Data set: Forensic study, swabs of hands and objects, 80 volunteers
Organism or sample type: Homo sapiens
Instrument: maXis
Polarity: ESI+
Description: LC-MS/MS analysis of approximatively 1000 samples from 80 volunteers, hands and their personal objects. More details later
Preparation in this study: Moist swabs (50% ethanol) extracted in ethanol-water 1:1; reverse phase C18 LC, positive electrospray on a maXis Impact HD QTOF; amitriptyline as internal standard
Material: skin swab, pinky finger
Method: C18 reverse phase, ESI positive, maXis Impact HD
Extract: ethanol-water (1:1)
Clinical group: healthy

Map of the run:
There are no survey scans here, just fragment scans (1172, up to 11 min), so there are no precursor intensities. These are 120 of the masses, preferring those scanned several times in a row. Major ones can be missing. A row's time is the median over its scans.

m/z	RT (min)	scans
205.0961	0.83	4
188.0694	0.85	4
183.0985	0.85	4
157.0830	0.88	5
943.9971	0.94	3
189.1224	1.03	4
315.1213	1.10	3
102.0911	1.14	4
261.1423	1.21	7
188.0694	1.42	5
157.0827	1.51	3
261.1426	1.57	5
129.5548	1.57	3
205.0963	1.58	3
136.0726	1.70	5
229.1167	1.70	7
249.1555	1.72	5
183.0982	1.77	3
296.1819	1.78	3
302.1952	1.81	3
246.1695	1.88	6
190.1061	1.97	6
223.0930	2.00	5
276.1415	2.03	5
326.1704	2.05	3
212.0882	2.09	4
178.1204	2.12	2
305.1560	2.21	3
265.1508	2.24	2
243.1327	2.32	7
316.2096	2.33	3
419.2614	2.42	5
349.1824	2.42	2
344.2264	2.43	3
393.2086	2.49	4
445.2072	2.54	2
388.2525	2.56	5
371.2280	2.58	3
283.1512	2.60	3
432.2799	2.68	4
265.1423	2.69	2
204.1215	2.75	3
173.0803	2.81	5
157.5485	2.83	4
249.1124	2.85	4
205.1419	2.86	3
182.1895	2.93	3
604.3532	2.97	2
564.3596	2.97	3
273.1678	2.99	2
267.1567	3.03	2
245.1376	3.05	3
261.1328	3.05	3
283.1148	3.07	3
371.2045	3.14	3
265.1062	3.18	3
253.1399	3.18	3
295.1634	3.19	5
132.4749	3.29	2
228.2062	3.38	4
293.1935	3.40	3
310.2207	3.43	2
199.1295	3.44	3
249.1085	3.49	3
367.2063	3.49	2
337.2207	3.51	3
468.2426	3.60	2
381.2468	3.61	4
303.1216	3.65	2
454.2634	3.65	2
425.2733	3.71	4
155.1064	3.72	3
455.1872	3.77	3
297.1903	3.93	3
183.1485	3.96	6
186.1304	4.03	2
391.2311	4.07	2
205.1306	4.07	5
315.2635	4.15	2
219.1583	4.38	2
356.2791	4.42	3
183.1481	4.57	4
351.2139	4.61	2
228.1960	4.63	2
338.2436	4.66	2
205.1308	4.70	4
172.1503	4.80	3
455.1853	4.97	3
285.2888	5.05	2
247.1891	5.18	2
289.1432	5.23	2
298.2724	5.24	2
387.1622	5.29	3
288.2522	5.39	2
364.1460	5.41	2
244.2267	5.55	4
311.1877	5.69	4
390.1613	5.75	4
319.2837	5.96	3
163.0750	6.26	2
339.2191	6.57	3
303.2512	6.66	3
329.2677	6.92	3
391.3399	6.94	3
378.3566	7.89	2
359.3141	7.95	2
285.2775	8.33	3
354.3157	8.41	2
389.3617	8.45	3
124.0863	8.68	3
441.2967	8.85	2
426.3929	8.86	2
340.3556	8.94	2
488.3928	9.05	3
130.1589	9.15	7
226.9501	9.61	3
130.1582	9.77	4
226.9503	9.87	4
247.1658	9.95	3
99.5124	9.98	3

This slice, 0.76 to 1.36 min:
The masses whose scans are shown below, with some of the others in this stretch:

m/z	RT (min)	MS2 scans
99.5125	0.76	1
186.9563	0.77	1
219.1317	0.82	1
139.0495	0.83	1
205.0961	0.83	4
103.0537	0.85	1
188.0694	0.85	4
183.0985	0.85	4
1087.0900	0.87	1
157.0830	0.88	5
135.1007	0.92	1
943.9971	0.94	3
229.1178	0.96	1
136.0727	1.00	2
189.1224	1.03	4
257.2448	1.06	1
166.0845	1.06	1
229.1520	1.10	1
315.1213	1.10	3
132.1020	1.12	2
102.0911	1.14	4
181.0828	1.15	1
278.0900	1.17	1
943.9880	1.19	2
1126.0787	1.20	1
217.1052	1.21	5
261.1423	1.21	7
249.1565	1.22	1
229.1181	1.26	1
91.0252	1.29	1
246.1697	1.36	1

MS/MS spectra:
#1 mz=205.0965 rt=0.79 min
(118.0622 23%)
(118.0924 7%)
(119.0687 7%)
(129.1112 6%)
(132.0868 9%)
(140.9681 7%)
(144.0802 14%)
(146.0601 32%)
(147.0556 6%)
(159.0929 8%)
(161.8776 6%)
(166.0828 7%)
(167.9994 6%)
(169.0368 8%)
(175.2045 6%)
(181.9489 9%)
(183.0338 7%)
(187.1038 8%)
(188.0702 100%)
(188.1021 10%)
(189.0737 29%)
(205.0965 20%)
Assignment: Likely formula C11H12N2O2 ([M+H]+, ion C11H13N2O2+).
Peak formulas, by exact mass:
  144.0802 C10H10N+ (CH3NO2 lost)
  146.0601 C9H8NO+ (C2H5NO lost)
  147.0556 C8H7N2O+ (C3H6O lost)
  188.0702 C11H10NO2+ (NH3 lost)
  205.0965 precursor

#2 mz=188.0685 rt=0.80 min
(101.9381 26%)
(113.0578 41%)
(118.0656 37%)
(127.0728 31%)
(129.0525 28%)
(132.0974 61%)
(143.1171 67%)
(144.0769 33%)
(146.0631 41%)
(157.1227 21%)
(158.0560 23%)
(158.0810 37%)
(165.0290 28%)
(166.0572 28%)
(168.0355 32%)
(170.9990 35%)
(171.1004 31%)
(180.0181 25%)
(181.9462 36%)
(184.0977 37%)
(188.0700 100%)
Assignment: Comes out with scan 1, and the two masses fit one molecule, C11H12N2O2, as [M+H]+ there and [M+H-NH3]+ here. The ion is then C11H10NO2+.

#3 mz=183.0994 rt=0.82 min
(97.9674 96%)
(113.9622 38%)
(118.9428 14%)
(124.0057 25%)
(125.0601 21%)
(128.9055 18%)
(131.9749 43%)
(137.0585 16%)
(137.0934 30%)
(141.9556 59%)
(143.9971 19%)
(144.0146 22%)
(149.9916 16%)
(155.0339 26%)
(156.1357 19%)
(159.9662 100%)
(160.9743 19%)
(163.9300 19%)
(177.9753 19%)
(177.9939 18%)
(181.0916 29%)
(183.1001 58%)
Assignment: Precursor loses CH2O2 to 137.0934, C2H6O to 137.0585. By mass alone: 125.0601 C7H9O2+.

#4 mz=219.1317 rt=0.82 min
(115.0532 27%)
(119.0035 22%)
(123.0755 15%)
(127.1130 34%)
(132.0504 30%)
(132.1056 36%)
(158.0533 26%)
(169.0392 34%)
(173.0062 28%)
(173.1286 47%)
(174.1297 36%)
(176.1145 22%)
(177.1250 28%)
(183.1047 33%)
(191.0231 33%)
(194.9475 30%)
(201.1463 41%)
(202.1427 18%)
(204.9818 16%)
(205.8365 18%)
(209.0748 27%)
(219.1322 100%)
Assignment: Best ion formula, uncertain: C9H19N2O4+. A better scan would help confirm this. Some main peaks are unassigned, so the spectrum may be mixed.

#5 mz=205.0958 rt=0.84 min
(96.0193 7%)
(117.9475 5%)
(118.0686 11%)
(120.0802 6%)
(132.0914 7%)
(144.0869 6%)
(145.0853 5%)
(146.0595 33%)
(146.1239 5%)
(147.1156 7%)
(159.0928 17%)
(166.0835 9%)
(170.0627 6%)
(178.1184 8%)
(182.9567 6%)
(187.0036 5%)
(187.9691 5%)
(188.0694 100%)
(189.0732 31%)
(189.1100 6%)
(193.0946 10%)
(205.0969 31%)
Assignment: Likely formula C11H12N2O2 ([M+H]+, ion C11H13N2O2+).
Peak formulas, by exact mass:
  120.0802 C8H10N+ (C3H3NO2 lost)
  146.0595 C9H8NO+ (C2H5NO lost)
  188.0694 C11H10NO2+ (NH3 lost)
  205.0969 precursor
Ranked candidates for C11H12N2O2 [M+H]+:
  Tryptophan, NC(Cc1c[nH]c2ccccc12)C(=O)O (0.19)
  2-(1H-indol-3-ylmethylamino)acetic acid, O=C(O)CNCc1c[nH]c2ccccc12 (0.05)
  something else (0.76)

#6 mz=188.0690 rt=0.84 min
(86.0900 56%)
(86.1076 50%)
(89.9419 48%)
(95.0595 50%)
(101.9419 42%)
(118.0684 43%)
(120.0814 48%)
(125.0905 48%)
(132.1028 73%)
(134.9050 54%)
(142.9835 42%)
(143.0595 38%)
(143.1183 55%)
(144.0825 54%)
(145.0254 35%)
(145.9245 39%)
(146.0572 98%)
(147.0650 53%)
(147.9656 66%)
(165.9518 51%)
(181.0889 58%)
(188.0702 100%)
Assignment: Comes out with scan 1, and the two masses fit one molecule, C11H12N2O2, as [M+H]+ there and [M+H-NH3]+ here. The ion is then C11H10NO2+.

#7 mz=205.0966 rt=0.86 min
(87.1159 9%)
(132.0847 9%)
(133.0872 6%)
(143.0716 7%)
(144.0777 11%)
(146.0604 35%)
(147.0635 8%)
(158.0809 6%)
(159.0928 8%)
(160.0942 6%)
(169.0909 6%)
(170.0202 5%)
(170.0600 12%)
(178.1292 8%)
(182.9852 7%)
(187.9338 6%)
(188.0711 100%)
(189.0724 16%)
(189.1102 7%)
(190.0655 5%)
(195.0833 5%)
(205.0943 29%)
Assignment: Likely formula C11H12N2O2 ([M+H]+, ion C11H13N2O2+). Likely class: Carboxylic acids and derivatives.
Peak formulas, by exact mass:
  146.0604 C9H8NO+ (C2H5NO lost)
  170.0600 C11H8NO+ (H2O + NH3 lost)
  188.0711 C11H10NO2+ (NH3 lost)
  205.0943 precursor
Ranked candidates for C11H12N2O2 [M+H]+:
  Tryptophan, NC(Cc1c[nH]c2ccccc12)C(=O)O (0.24)
  2-(1H-indol-3-ylmethylamino)acetic acid, O=C(O)CNCc1c[nH]c2ccccc12 (0.03)
  something else (0.73)

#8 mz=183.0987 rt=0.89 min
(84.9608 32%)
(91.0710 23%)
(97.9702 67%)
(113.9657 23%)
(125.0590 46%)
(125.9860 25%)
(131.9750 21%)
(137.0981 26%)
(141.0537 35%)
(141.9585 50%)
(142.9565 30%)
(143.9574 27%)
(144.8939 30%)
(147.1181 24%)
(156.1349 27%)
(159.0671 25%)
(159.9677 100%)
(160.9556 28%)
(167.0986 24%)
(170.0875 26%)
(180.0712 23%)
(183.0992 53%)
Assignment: Best ion formula, uncertain: C6H11N6O+. The call may need more than this one scan. Some main peaks are unassigned, so the spectrum may be mixed.

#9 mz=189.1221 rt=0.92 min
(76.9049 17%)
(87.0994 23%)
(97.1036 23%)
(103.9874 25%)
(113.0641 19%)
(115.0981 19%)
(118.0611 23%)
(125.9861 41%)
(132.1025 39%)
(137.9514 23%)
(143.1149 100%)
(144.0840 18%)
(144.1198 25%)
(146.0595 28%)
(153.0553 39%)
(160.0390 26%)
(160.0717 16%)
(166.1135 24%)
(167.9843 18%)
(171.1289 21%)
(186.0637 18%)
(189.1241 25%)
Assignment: The ion is C8H17N2O3+. A better scan would help confirm this. Some main peaks are unassigned, so the spectrum may be mixed.

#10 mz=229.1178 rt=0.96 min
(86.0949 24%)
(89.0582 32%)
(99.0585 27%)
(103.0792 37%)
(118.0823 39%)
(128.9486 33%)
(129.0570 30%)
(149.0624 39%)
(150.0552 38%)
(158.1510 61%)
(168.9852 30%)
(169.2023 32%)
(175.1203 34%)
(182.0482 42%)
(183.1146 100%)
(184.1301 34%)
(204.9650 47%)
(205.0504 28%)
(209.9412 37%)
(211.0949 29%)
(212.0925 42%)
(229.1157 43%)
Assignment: The ion is C10H17N2O4+. A better scan would help confirm this. Some main peaks are unassigned, so the spectrum may be mixed.

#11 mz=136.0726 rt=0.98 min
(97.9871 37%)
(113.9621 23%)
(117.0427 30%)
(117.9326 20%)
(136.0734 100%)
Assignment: The ion is C6H11NNaO+. Another ion of the same compound would help confirm this. Some main peaks are unassigned, so the spectrum may be mixed.

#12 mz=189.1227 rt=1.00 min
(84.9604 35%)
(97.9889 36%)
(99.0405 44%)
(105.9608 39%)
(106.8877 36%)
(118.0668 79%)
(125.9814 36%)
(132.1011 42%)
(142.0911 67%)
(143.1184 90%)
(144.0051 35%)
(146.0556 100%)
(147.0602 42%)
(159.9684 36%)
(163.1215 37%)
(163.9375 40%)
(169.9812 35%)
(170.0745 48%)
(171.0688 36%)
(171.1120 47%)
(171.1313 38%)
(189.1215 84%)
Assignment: Likely formula C8H16N2O3 ([M+H]+, ion C8H17N2O3+). Some main peaks are unassigned, so the spectrum may be mixed.

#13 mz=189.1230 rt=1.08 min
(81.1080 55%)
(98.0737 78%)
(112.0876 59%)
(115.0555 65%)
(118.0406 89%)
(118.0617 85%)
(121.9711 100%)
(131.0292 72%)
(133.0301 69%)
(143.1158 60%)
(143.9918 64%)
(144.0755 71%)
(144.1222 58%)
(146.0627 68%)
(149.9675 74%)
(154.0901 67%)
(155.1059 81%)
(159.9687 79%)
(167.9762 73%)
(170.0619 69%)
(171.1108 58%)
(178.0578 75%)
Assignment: Best ion formula, uncertain: C8H17N2O3+. Some main peaks are unassigned, so the spectrum may be mixed.

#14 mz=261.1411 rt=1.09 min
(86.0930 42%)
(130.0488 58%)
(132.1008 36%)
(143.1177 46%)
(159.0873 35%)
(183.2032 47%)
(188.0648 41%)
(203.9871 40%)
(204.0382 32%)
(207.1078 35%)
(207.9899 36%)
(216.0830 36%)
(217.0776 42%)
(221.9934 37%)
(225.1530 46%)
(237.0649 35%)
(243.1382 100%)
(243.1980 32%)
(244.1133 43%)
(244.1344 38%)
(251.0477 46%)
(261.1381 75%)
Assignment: Precursor loses NH3 to 244.1133, C2H7N to 216.0830.

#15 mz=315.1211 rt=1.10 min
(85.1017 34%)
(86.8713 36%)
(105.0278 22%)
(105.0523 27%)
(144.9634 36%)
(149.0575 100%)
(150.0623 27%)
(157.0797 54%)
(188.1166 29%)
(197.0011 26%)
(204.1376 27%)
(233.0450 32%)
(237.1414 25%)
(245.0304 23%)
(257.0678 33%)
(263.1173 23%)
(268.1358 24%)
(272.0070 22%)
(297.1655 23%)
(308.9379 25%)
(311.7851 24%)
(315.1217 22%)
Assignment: Best ion formula, uncertain: C18H19O5+. Some main peaks are unassigned, so the spectrum may be mixed.

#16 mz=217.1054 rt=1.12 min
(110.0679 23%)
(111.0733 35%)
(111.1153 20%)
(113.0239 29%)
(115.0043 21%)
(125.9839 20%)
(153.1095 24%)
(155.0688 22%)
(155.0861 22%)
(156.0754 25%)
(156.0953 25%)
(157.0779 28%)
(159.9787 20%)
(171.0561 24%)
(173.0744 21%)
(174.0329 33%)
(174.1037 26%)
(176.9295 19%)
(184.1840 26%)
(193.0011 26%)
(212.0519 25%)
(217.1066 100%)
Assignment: By mass alone: 155.0861 C12H11+.

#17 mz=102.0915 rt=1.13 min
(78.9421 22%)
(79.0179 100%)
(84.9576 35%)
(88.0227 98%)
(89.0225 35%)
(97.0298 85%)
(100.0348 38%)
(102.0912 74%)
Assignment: Best ion formula, uncertain: C5H12NO+. A better scan would help confirm this. Some main peaks are unassigned, so the spectrum may be mixed.

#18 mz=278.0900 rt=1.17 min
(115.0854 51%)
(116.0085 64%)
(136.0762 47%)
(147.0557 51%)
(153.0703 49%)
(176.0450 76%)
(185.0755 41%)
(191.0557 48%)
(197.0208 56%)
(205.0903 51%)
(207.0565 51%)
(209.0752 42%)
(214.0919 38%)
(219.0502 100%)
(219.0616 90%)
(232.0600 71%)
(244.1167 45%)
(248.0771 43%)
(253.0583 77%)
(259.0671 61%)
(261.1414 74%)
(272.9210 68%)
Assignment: By mass alone: 136.0762 C8H10NO+, 115.0854 C5H11N2O+.

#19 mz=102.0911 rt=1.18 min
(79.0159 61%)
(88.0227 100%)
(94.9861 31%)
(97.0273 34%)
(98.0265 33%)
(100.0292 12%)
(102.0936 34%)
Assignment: Best ion formula, uncertain: C5H12NO+. A better scan would help confirm this. Some main peaks are unassigned, so the spectrum may be mixed.

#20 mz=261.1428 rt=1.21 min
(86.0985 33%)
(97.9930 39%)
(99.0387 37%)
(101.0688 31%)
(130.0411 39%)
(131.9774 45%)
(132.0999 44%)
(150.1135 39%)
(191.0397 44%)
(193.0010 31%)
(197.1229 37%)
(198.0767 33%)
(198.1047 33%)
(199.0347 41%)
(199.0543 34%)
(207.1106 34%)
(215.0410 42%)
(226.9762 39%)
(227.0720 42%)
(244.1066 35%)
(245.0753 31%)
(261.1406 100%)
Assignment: Precursor loses 3 H2O to 207.1106, C5H7NO3 to 132.0999.

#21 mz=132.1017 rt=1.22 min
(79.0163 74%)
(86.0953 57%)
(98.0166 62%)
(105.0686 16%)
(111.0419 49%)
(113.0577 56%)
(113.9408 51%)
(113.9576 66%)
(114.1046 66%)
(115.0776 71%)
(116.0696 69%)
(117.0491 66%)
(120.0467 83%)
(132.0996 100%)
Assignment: Precursor loses CH2O2 to 86.0953. By mass alone: 116.0696 C5H10NO2+, 86.0953 C5H12N+.

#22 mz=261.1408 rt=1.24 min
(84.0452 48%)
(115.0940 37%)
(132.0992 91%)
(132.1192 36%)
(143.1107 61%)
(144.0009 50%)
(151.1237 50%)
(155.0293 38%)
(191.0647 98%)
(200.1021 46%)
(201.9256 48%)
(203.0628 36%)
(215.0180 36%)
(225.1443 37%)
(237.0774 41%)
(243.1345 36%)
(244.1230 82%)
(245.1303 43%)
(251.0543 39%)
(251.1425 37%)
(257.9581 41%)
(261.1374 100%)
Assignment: Precursor loses C5H7NO3 to 132.0992.

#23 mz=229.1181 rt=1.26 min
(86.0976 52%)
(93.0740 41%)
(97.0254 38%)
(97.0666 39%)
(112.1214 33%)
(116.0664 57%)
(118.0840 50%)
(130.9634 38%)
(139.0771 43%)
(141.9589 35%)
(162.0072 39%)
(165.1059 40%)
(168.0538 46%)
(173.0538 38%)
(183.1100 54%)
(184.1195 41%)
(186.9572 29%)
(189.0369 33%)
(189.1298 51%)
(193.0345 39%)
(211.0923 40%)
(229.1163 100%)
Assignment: Best ion formula, uncertain: C10H17N2O4+. The call may need more than this one scan. Some main peaks are unassigned, so the spectrum may be mixed.

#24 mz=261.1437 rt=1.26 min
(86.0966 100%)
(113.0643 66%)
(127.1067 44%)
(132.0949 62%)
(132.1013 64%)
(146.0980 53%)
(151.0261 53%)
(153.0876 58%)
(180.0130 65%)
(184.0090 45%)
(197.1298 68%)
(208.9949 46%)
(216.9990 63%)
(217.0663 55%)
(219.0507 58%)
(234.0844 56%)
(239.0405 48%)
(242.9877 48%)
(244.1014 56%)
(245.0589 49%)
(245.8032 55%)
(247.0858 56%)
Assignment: Precursor loses C5H7NO3 to 132.1013. By mass alone: 86.0966 C5H12N+.

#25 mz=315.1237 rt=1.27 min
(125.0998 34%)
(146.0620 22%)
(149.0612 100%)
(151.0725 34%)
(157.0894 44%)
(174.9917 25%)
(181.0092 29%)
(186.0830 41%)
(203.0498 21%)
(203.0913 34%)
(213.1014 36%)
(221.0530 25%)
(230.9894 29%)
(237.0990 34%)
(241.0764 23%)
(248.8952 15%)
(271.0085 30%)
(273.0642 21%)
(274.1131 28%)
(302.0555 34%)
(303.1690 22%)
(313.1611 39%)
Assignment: Best ion formula, uncertain: C18H19O5+. A better scan would help confirm this. Some main peaks are unassigned, so the spectrum may be mixed.

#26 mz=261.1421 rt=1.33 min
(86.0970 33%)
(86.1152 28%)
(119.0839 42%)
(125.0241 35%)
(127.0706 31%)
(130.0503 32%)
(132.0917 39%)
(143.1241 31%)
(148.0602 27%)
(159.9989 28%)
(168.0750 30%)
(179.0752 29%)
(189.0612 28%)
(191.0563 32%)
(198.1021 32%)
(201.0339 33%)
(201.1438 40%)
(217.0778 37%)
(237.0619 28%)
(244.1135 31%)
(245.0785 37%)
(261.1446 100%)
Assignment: By mass alone: 86.0970 C5H12N+.

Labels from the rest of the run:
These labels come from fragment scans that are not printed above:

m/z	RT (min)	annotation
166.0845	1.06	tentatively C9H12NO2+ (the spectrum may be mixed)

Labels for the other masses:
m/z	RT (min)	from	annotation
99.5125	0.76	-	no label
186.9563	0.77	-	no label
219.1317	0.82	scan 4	tentatively C9H19N2O4+ (the spectrum may be mixed)
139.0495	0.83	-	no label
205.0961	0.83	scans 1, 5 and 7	probably C11H12N2O2 [M+H]+
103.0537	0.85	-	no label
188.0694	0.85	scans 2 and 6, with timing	probably [M+H-NH3]+ of the molecule that gives 205.0961 (C11H12N2O2)
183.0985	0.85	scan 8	tentatively C6H11N6O+ (the spectrum may be mixed)
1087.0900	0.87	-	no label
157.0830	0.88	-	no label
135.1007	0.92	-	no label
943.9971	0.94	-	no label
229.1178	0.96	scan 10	probably C10H17N2O4+ (the spectrum may be mixed)
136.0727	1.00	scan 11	probably C6H11NNaO+ (the spectrum may be mixed)
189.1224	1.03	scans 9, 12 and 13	probably C8H16N2O3 [M+H]+ (the spectrum may be mixed)
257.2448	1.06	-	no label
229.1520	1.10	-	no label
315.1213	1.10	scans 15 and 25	tentatively C18H19O5+ (the spectrum may be mixed)
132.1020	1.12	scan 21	no label
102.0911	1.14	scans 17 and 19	tentatively C5H12NO+ (the spectrum may be mixed)
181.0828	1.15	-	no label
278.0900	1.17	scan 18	no label
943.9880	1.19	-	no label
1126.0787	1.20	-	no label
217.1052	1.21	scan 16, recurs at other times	no label (perhaps background, or a peak's tail)
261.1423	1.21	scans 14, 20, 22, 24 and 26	no label
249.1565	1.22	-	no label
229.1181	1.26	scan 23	tentatively C10H17N2O4+ (the spectrum may be mixed)
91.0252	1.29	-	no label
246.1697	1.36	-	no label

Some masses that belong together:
- At 0.83 min, 2 masses probably come from one molecule, C11H12N2O2: 205.0961 [M+H]+ and 188.0694 [M+H-NH3]+.